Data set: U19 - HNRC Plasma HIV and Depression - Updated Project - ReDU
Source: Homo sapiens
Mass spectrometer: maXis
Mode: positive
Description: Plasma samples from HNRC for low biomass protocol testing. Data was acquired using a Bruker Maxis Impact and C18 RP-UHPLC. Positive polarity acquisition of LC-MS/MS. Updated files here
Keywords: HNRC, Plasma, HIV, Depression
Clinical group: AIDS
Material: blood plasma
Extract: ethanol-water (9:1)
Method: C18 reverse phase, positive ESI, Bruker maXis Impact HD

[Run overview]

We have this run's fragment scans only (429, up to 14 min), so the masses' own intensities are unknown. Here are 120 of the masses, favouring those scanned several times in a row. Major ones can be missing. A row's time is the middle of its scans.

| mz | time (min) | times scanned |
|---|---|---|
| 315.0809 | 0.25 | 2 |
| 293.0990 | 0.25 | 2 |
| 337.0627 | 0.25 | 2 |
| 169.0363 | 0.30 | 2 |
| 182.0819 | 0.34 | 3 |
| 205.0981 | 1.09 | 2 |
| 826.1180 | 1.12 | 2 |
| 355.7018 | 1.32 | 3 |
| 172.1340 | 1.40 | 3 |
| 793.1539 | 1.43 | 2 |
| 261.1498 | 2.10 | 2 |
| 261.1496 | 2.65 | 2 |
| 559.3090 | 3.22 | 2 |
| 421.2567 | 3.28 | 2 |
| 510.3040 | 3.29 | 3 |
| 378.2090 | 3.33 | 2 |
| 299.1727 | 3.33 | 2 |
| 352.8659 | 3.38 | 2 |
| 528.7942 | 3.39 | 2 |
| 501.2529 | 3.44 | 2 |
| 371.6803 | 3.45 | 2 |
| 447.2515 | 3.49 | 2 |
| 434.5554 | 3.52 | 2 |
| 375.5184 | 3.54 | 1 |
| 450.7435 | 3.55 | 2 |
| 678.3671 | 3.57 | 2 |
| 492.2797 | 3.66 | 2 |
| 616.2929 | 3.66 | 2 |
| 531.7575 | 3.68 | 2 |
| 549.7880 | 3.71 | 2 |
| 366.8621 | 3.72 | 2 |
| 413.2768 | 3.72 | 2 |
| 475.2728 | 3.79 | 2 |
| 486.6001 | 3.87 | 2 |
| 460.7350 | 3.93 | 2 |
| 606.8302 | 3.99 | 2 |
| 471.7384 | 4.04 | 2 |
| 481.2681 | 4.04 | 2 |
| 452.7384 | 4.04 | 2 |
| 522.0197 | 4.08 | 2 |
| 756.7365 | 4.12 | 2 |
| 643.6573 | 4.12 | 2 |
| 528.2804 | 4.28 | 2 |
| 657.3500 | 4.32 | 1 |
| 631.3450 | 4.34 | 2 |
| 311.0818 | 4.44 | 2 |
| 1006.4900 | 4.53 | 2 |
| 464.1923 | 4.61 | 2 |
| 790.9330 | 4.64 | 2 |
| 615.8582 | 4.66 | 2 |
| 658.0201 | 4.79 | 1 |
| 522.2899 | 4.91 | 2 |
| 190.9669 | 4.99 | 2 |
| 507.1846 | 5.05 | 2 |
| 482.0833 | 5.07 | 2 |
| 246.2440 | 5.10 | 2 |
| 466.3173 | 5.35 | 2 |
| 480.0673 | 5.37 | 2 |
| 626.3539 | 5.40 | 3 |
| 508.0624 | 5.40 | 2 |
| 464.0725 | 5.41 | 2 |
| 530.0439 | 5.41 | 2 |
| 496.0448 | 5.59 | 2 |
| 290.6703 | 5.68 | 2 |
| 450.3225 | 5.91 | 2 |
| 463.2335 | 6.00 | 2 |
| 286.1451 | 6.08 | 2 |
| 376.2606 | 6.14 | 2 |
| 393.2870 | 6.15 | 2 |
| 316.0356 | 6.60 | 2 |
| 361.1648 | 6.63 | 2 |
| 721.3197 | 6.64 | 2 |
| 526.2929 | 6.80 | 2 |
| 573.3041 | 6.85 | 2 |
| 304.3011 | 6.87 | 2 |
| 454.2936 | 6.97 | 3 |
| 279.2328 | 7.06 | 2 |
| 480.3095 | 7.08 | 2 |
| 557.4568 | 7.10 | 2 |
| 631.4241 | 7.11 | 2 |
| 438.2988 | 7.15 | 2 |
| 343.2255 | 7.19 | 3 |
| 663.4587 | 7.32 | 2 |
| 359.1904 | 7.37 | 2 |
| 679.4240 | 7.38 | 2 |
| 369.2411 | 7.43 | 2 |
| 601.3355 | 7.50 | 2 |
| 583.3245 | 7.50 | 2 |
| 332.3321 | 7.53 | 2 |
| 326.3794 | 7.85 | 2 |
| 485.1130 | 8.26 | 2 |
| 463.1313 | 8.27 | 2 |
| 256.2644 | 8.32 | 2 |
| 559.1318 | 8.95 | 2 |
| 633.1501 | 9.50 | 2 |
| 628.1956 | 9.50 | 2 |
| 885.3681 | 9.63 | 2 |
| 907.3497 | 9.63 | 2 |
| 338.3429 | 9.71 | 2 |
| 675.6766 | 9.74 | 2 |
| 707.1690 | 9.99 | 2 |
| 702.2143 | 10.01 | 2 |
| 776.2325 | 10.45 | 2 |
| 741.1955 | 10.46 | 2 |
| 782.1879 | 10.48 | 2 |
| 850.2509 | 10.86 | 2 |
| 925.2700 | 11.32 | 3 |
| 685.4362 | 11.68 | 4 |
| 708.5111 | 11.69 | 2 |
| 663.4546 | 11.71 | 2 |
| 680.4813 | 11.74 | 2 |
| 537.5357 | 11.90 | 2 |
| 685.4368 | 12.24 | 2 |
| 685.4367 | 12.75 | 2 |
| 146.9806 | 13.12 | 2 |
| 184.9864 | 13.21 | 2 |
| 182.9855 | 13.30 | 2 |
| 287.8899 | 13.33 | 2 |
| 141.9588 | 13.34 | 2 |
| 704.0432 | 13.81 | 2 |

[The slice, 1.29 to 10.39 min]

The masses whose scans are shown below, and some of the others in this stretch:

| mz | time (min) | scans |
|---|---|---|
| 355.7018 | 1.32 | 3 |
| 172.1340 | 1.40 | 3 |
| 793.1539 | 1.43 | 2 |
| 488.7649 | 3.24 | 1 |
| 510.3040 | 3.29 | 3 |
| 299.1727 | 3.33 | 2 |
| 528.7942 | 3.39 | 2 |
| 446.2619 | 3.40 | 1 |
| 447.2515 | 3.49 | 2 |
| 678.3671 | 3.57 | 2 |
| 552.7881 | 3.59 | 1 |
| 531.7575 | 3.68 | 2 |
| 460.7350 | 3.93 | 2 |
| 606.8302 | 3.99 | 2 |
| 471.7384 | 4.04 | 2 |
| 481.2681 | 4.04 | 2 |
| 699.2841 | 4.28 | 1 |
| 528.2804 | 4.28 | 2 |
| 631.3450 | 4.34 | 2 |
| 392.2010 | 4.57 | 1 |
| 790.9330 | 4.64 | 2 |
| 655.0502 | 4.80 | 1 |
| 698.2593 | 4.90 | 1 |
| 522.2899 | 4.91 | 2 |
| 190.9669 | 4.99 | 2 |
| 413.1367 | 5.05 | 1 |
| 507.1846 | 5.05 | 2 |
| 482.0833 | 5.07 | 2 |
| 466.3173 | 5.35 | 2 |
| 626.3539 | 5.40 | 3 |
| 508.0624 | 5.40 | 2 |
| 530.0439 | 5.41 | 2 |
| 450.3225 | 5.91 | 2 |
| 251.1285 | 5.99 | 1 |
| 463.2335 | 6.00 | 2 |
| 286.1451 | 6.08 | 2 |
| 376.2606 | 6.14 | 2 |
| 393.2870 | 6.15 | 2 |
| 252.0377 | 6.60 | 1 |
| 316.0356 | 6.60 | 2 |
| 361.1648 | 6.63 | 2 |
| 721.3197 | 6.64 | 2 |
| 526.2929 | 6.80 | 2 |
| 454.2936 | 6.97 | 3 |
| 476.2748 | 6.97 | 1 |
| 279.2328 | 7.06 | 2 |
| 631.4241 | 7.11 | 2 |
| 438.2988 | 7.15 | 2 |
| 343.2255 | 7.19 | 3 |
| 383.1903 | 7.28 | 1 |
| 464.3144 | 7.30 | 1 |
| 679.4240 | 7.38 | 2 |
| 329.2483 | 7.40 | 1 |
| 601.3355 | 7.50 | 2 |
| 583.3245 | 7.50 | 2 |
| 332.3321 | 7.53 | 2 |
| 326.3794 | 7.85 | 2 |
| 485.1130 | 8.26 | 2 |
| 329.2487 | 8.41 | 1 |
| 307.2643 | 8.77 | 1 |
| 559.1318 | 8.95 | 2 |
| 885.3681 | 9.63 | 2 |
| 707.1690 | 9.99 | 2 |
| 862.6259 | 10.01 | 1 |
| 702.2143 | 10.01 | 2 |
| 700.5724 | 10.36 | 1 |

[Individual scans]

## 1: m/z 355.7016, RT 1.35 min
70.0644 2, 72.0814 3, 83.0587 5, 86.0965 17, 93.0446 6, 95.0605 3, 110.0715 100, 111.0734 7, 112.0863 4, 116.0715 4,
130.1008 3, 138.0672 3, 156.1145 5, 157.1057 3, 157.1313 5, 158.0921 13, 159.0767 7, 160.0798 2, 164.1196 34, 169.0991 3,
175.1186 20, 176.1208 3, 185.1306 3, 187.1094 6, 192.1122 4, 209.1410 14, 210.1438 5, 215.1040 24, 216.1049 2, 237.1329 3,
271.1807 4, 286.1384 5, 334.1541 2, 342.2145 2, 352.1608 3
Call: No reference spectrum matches. No confident formula. Fragments with one fitting formula: 93.0446 C5H5N2+, 86.0965 C5H12N+.

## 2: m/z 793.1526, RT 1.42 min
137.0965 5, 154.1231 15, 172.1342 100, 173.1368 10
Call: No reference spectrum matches. No confident formula. Fragments with one fitting formula: 172.1342 C9H18NO2+, 154.1231 C9H16NO+.

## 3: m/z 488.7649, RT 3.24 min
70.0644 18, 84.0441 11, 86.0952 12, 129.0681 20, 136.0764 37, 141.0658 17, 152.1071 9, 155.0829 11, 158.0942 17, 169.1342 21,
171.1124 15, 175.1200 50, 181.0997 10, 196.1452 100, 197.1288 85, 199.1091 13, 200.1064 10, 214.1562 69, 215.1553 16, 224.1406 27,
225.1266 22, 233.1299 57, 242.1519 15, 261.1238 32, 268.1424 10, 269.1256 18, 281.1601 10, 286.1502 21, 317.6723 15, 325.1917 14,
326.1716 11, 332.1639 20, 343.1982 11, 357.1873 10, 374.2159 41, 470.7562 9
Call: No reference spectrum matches. No confident formula. Fragments with one fitting formula: 169.1342 C9H17N2O+, 141.0658 C6H9N2O2+, 136.0764 C8H10NO+, 84.0441 C4H6NO+, 70.0644 C4H8N+.

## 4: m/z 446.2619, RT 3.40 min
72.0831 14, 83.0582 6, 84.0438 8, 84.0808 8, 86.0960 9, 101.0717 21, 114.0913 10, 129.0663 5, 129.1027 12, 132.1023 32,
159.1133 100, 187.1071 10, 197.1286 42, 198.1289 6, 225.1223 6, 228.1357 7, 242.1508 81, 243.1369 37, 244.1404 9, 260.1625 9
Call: Likely formula C19H35N5O7 ([M+H]+, ion C19H36N5O7+). Class: Carboxylic acids and derivatives.
Ranked candidates for C19H35N5O7 [M+H]+:
- CC(C)CC(NC(=O)C(CCC(N)=O)NC(=O)C(NC(=O)C(N)CO)C(C)C)C(=O)O (in silico) (0.11)
- none of these (0.89)
Fragment ions:
- 243.1369 = C14H17N3O+•
- 242.1508 = C11H20N3O3+
- 198.1289 = C14H16N+
- 197.1286 = C10H17N2O2+
- 187.1071 = C8H15N2O3+
- 159.1133 = C7H15N2O2+
- 132.1023 = C6H14NO2+
- 129.1027 = C6H13N2O+
- 129.0663 = C5H9N2O2+
- 114.0913 = C6H12NO+
- 101.0717 = C4H9N2O+
- 86.0960 = C5H12N+
- 84.0808 = C5H10N+
- 84.0438 = C4H6NO+

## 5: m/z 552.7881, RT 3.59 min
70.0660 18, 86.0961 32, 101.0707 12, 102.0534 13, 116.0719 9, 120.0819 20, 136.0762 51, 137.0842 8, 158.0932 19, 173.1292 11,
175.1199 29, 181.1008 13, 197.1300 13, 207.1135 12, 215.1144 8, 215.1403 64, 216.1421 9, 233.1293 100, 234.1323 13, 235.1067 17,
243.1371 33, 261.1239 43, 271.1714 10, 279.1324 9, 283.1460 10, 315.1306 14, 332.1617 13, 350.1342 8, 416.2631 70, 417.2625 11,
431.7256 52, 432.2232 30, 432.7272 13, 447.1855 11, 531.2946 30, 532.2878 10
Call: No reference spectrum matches. No confident formula. Fragments with one fitting formula: 136.0762 C8H10NO+, 120.0819 C8H10N+, 101.0707 C4H9N2O+, 86.0961 C5H12N+, 70.0660 C4H8N+.

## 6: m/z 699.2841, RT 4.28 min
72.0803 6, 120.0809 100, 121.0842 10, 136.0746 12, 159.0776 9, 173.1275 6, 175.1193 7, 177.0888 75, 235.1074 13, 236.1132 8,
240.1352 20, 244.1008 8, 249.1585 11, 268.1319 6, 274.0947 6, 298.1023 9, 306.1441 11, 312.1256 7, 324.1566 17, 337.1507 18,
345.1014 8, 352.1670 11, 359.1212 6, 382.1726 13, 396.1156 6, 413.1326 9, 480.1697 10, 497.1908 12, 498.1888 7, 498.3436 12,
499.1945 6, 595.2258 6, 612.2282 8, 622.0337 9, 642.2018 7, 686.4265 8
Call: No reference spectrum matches. No confident formula. Fragments with one fitting formula: 120.0809 C8H10N+, 72.0803 C4H10N+.

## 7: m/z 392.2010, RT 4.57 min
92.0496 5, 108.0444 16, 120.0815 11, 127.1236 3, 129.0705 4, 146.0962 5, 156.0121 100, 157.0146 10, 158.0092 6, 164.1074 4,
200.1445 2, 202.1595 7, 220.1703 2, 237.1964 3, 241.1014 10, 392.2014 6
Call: Likely formula C20H29N3O3S ([M+H]+, ion C20H30N3O3S+).
Ranked candidates for C20H29N3O3S [M+H]+:
- CC(C)CN(CC(O)C(N)Cc1ccccc1)S(=O)(=O)c1ccc(N)cc1 (0.56)
- none of these (0.44)
Fragment ions:
- 392.2014 = precursor
- 241.1014 = C11H17N2O2S+ loss of C9H13NO
- 202.1595 = C14H20N+ loss of C6H10N2O3S
- 156.0121 = C6H6NO2S+
- 146.0962 = C10H12N+
- 129.0705 = C10H9+
- 120.0815 = C8H10N+
- 108.0444 = C6H6NO+
- 92.0496 = C6H6N+

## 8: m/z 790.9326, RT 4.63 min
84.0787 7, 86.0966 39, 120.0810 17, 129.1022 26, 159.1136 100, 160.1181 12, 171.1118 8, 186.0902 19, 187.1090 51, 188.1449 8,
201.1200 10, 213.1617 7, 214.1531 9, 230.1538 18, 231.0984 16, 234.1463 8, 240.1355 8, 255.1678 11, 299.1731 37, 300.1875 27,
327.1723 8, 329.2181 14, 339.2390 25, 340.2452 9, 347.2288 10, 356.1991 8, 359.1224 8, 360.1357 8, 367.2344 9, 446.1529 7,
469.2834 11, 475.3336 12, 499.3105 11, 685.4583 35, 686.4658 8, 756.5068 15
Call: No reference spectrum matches. No confident formula. Fragments with one fitting formula: 120.0810 C8H10N+, 86.0966 C5H12N+.

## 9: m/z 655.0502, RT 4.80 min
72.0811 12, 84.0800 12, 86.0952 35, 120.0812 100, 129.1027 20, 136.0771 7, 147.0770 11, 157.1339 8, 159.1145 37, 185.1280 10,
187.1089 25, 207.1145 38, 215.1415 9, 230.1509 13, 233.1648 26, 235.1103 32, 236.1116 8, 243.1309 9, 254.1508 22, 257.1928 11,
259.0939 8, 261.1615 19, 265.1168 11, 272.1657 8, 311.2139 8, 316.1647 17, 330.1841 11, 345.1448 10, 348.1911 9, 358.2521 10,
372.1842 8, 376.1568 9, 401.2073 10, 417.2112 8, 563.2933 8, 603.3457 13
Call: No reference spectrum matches. No confident formula. Fragments with one fitting formula: 157.1339 C8H17N2O+, 129.1027 C6H13N2O+, 120.0812 C8H10N+, 84.0800 C5H10N+, 72.0811 C4H10N+.

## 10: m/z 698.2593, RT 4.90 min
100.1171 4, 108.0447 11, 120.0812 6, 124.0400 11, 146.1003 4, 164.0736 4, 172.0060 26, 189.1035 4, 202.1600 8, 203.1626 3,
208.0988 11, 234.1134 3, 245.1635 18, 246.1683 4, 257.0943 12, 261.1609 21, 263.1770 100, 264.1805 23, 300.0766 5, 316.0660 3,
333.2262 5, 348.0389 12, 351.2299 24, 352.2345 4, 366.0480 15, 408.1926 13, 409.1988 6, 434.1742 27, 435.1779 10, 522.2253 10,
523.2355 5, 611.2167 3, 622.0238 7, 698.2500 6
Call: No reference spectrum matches. No confident formula. Fragments with one fitting formula: 124.0400 C6H6NO2+, 120.0812 C8H10N+, 108.0447 C6H6NO+.

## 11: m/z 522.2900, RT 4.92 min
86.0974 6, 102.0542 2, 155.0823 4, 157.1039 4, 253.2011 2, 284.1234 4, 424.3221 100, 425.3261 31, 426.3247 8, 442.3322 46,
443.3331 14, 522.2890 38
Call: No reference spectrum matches. No confident formula. Precursor loses SO3 to 442.3322. Fragments with one fitting formula: 86.0974 C5H12N+.

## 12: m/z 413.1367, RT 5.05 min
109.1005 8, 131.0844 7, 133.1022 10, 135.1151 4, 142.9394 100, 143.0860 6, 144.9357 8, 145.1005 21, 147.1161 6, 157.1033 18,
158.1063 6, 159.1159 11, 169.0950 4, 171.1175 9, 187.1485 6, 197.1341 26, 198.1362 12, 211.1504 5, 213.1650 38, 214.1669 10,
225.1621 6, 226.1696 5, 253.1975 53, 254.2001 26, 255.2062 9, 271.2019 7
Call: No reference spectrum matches. No confident formula. Fragments with one fitting formula: 171.1175 C13H15+, 145.1005 C11H13+, 143.0860 C11H11+, 133.1022 C10H13+, 109.1005 C8H13+.

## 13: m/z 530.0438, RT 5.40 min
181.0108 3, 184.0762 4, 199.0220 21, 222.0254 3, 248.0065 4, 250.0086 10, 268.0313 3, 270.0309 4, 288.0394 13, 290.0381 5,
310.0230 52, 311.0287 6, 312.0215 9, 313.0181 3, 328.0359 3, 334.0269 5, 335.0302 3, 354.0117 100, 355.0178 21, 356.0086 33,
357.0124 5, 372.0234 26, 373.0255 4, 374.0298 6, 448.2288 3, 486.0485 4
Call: Likely formula C20H17ClF3NO9 ([M+Na]+, ion C20H17ClF3NNaO9+).
Ranked candidates for C20H17ClF3NO9 [M+Na]+:
- O=C1Nc2c(OC3OC(C(=O)O)C(O)C(O)C3O)cc(Cl)cc2C(C#CC2CC2)(C(F)(F)F)O1 (0.27)
- O=C(OC1OC(C(=O)O)C(O)C(O)C1O)c1ccccc1Nc1ccc(O)c(Cl)c1C(F)(F)F (in silico) (0.03)
- none of these (0.70)
Fragment ions:
- 354.0117 = C14H9ClF3NNaO3+ loss of C6H8O6

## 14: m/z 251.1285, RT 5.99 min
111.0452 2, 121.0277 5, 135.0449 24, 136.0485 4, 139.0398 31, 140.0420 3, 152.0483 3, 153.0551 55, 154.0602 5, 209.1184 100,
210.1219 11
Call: Likely formula C14H18O4 ([M+H]+, ion C14H19O4+).
Fragment ions:
- 209.1184 = C12H17O3+ loss of C2H2O
- 153.0551 = C8H9O3+ loss of C6H10O
- 139.0398 = C7H7O3+ loss of C7H12O
- 135.0449 = C8H7O2+ loss of C6H12O2
- 121.0277 = C7H5O2+ loss of C7H14O2

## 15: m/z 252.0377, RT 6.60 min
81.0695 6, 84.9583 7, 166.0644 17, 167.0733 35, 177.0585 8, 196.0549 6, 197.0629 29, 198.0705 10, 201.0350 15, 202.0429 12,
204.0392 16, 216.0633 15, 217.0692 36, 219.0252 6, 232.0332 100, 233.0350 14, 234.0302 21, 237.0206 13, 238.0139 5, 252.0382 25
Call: Likely formula C13H8ClF2N ([M+H]+, ion C13H9ClF2N+).
Ranked candidates for C13H8ClF2N [M+H]+:
- FC(F)n1c2ccccc2c2cc(Cl)ccc21 (in silico) (0.16)
- FC(F)n1c2ccccc2c2ccc(Cl)cc21 (in silico) (0.03)
- none of these (0.81)
Fragment ions:
- 252.0382 = precursor
- 232.0332 = C13H8ClFN+ loss of HF
- 217.0692 = C13H9F2N+•
- 216.0633 = C13H8F2N+ loss of HCl
- 202.0429 = C12H9ClN+ loss of CF2
- 201.0350 = C12H8ClN+•
- 167.0733 = C12H9N+•

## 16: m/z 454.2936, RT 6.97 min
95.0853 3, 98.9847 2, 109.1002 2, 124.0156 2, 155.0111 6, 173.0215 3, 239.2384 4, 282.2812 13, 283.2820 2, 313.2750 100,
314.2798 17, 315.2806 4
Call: lysophosphatidylethanolamine; LPE 16:0; C21H44NO7P; [M+H]+. The spectrum gives chain length, not branching or attachment site.
Fragment ions:
- 313.2750 = C19H37O3+ loss of C2H8NO4P
- 282.2812 = C18H36NO+ loss of C3H9O6P
- 155.0111 = C3H8O5P+

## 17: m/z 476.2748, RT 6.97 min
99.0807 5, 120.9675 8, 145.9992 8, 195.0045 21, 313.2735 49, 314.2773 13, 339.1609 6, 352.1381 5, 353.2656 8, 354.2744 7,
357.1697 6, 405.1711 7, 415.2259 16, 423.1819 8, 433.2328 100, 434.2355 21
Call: Comes out with scan 16, and the two masses fit one molecule, C21H44NO7P, as [M+H]+ there and [M+Na]+ here. [M+Na]+ of C21H44NO7P. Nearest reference: LPE 16:0; the fit is partial.
Fragment ions:
- 433.2328 = C19H39NaO7P+ loss of C2H5N
- 353.2656 = C19H38NaO4+ loss of C2H6NO3P
- 313.2735 = C19H37O3+ loss of C2H7NNaO4P

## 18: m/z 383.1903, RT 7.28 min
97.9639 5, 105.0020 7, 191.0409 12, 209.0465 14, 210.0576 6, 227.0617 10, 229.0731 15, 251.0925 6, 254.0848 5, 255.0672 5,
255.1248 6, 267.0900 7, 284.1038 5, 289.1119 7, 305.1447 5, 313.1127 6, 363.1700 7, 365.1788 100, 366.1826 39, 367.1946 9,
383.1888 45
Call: Tentative composition C21H24FN4O2+.
Fragment ions:
- 383.1888 = precursor
- 365.1788 = C21H22FN4O+ loss of H2O
- 305.1447 = C20H18FN2+ loss of CH6N2O2
- 255.0672 = C13H8FN4O+ loss of C8H16O
- 251.0925 = C14H11N4O+ loss of C7H13FO
- 229.0731 = C11H9N4O2+ loss of C10H15F
- 227.0617 = C13H8FN2O+ loss of C8H16N2O

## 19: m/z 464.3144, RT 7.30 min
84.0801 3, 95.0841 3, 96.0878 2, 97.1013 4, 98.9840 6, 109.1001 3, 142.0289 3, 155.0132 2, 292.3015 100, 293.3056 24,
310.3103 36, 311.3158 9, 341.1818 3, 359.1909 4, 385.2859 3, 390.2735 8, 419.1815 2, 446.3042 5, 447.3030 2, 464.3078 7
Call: Likely formula C23H46NO6P ([M+H]+, ion C23H47NO6P+).
Ranked candidates for C23H46NO6P [M+H]+:
- CCCCCC=CCC=CCCCCCCCCNCCOP(=O)(O)OCC(O)CO (in silico) (0.14)
- none of these (0.86)
Fragment ions:
- 446.3042 = C23H45NO5P+ loss of H2O
- 310.3103 = C20H40NO+ loss of C3H7O5P
- 292.3015 = C20H38N+ loss of C3H9O6P
- 98.9840 = H4O4P+
- 97.1013 = C7H13+

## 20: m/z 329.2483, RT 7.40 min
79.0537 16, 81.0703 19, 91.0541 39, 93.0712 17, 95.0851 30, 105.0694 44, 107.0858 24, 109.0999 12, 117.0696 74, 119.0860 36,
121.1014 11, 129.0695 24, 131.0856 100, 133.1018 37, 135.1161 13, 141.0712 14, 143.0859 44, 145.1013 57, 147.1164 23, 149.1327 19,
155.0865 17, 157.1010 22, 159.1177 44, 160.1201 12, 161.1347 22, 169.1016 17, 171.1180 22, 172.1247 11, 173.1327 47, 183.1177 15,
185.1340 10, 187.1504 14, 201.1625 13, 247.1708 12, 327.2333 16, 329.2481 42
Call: Level 3: C22H32O2 | [M+H]+ | FA 22:6 or isomer.
Fragment ions:
- 329.2481 = precursor
- 247.1708 = C16H23O2+ loss of C6H10
- 183.1177 = C14H15+ loss of C8H18O2
- 173.1327 = C13H17+ loss of C9H16O2
- 171.1180 = C13H15+ loss of C9H18O2
- 169.1016 = C13H13+ loss of C9H20O2
- 159.1177 = C12H15+ loss of C10H18O2
- 157.1010 = C12H13+ loss of C10H20O2
- 149.1327 = C11H17+ loss of C11H16O2
- 147.1164 = C11H15+ loss of C11H18O2
- 145.1013 = C11H13+ loss of C11H20O2
- 143.0859 = C11H11+ loss of C11H22O2
- 133.1018 = C10H13+ loss of C12H20O2
- 131.0856 = C10H11+ loss of C12H22O2
- 129.0695 = C10H9+
- 121.1014 = C9H13+
- 119.0860 = C9H11+
- 117.0696 = C9H9+
- 107.0858 = C8H11+
- 105.0694 = C8H9+
- 95.0851 = C7H11+
- 91.0541 = C7H7+
- 81.0703 = C6H9+
- 79.0537 = C6H7+

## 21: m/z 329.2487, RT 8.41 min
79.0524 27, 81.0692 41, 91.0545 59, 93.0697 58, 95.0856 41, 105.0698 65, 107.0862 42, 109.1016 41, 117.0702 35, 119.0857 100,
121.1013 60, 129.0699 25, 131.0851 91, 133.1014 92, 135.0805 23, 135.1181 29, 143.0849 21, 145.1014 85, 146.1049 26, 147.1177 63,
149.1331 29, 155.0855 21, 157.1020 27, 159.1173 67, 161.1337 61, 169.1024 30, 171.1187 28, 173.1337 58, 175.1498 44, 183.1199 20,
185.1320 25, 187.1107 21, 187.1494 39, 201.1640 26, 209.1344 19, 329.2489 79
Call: Composition C22H33O2+; not identified further.
Fragment ions:
- 329.2489 = precursor
- 201.1640 = C15H21+ loss of C7H12O2
- 187.1494 = C14H19+ loss of C8H14O2
- 185.1320 = C14H17+ loss of C8H16O2
- 173.1337 = C13H17+ loss of C9H16O2
- 169.1024 = C13H13+ loss of C9H20O2
- 161.1337 = C12H17+ loss of C10H16O2
- 159.1173 = C12H15+ loss of C10H18O2
- 157.1020 = C12H13+ loss of C10H20O2
- 155.0855 = C12H11+ loss of C10H22O2
- 149.1331 = C11H17+ loss of C11H16O2
- 147.1177 = C11H15+ loss of C11H18O2
- 145.1014 = C11H13+ loss of C11H20O2
- 143.0849 = C11H11+ loss of C11H22O2
- 135.1181 = C10H15+ loss of C12H18O2
- 135.0805 = C9H11O+ loss of C13H22O
- 133.1014 = C10H13+ loss of C12H20O2
- 131.0851 = C10H11+ loss of C12H22O2
- 129.0699 = C10H9+
- 121.1013 = C9H13+
- 119.0857 = C9H11+
- 117.0702 = C9H9+
- 109.1016 = C8H13+
- 107.0862 = C8H11+
- 105.0698 = C8H9+
- 95.0856 = C7H11+
- 93.0697 = C7H9+
- 91.0545 = C7H7+
- 81.0692 = C6H9+

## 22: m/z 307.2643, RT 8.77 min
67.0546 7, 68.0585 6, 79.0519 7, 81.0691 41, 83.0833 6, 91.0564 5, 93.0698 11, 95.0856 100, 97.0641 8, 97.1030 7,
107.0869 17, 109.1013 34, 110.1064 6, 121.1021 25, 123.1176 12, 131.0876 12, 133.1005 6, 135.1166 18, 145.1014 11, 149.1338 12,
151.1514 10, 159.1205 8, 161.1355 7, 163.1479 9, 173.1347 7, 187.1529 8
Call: Likely formula C20H34O2 ([M+H]+, ion C20H35O2+). Class: Fatty Acyls.
Fragment ions:
- 163.1479 = C12H19+ loss of C8H16O2
- 145.1014 = C11H13+
- 135.1166 = C10H15+ loss of C10H20O2
- 133.1005 = C10H13+ loss of C10H22O2
- 123.1176 = C9H15+ loss of C11H20O2
- 121.1021 = C9H13+ loss of C11H22O2
- 109.1013 = C8H13+ loss of C12H22O2
- 97.0641 = C6H9O+
- 95.0856 = C7H11+
- 93.0698 = C7H9+
- 81.0691 = C6H9+
- 67.0546 = C5H7+

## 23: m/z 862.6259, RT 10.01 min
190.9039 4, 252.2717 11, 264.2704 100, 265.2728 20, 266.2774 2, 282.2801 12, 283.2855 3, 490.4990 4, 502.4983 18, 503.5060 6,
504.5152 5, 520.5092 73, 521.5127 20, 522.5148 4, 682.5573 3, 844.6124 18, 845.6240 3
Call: Hex2Cer 18:1;O2/16:0, C46H87NO13, [M+H]+ (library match).
Fragment ions:
- 844.6124 = C46H86NO12+ loss of H2O
- 520.5092 = C34H66NO2+
- 504.5152 = C34H66NO+
- 502.4983 = C34H64NO+
- 490.4990 = C33H64NO+
- 282.2801 = C18H36NO+
- 264.2704 = C18H34N+

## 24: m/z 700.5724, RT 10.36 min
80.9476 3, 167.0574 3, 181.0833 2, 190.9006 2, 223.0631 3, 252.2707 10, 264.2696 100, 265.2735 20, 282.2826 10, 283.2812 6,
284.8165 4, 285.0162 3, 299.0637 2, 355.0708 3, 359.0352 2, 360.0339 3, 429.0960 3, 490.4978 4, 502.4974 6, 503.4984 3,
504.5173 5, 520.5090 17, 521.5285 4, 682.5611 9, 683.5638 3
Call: hexosylceramide; HexCer 18:1;O2/16:0; C40H77NO8; [M+H]+. Double-bond positions are not determined.
Fragment ions:
- 682.5611 = C40H76NO7+ loss of H2O
- 520.5090 = C34H66NO2+ loss of C6H12O6
- 504.5173 = C34H66NO+ loss of C6H12O7
- 502.4974 = C34H64NO+ loss of C6H14O7
- 264.2696 = C18H34N+

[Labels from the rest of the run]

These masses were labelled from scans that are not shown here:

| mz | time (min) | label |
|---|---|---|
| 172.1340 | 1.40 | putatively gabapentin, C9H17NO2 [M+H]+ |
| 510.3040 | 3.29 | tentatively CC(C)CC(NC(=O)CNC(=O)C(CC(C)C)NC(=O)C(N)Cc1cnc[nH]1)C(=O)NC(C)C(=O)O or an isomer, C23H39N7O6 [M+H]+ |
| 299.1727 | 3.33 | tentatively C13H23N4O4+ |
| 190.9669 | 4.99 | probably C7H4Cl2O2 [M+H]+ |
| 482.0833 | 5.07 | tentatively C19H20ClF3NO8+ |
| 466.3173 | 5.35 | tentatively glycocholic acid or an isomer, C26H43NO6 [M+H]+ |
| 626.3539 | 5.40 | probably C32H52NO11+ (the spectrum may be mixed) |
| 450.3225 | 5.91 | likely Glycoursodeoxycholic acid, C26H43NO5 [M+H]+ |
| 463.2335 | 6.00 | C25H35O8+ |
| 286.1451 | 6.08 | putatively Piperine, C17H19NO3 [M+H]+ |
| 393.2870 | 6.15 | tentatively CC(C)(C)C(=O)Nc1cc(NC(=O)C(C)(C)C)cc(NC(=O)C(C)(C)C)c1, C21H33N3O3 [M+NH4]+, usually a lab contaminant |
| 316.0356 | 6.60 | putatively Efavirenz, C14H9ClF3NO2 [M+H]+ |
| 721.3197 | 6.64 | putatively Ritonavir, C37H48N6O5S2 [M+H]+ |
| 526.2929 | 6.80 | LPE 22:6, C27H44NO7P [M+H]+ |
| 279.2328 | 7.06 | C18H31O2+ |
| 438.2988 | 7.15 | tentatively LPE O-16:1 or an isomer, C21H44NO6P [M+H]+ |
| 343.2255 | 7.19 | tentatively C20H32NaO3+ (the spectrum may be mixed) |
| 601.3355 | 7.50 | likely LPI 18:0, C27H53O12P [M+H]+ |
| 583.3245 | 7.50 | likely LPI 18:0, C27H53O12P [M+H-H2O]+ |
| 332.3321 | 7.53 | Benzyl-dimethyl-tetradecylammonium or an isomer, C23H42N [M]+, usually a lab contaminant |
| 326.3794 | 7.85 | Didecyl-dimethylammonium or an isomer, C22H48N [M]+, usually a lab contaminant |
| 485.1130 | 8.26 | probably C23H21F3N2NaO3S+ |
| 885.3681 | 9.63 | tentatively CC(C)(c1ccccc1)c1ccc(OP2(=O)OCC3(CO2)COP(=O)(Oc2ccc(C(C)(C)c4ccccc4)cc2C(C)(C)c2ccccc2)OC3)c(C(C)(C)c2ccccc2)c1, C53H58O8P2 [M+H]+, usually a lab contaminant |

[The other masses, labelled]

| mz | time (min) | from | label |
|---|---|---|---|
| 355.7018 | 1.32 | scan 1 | not assigned |
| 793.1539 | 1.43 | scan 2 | not assigned |
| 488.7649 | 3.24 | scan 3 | not assigned |
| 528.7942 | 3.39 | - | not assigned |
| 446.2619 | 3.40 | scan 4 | probably C19H35N5O7 [M+H]+ |
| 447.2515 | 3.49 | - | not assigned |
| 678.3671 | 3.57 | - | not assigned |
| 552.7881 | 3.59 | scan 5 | not assigned |
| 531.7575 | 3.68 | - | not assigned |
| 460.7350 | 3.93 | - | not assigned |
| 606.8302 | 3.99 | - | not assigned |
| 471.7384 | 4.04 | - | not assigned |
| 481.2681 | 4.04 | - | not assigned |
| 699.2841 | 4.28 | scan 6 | not assigned |
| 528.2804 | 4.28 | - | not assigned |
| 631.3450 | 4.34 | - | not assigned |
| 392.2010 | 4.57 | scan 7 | probably C20H29N3O3S [M+H]+ |
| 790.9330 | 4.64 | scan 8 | not assigned |
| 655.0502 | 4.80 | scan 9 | not assigned |
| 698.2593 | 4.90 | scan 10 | not assigned |
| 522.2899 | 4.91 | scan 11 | not assigned |
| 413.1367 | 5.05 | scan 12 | not assigned |
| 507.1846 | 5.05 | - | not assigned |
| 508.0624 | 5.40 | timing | probably [M+H]+ of the molecule that gives 530.0439 (C20H17ClF3NO9) |
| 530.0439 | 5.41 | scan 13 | probably C20H17ClF3NO9 [M+Na]+ |
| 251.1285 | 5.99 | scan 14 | probably C14H18O4 [M+H]+ |
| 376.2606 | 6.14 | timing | probably [M+H]+ of the molecule that gives 393.2870 (C21H33N3O3), usually a lab contaminant |
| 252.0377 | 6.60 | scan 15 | probably C13H8ClF2N [M+H]+ |
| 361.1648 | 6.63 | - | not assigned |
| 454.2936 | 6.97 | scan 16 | LPE 16:0, C21H44NO7P [M+H]+ |
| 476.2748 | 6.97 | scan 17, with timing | probably [M+Na]+ of the molecule that gives 454.2936 (LPE 16:0) |
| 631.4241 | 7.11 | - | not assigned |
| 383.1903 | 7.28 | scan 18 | tentatively C21H24FN4O2+ |
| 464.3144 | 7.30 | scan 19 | probably C23H46NO6P [M+H]+ |
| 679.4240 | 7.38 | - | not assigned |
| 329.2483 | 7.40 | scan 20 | tentatively FA 22:6 or an isomer, C22H32O2 [M+H]+ |
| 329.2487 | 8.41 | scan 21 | C22H33O2+ |
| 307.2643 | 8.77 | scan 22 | probably C20H34O2 [M+H]+ |
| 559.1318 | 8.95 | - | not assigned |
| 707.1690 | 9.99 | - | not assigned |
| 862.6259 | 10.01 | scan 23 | putatively Hex2Cer 18:1;O2/16:0, C46H87NO13 [M+H]+ |
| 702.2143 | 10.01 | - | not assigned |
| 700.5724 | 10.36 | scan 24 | HexCer 18:1;O2/16:0, C40H77NO8 [M+H]+ |

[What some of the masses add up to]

- At 5.41 min, 2 masses probably come from one molecule, C20H17ClF3NO9: 530.0439 [M+Na]+ and 508.0624 [M+H]+.
- At 6.15 min, 2 masses probably come from one molecule, tentatively CC(C)(C)C(=O)Nc1cc(NC(=O)C(C)(C)C)cc(NC(=O)C(C)(C)C)c1 (C21H33N3O3), usually a lab contaminant: 393.2870 [M+NH4]+ and 376.2606 [M+H]+.
- At 6.97 min, 2 masses probably come from one molecule, LPE 16:0 (C21H44NO7P): 454.2936 [M+H]+ and 476.2748 [M+Na]+.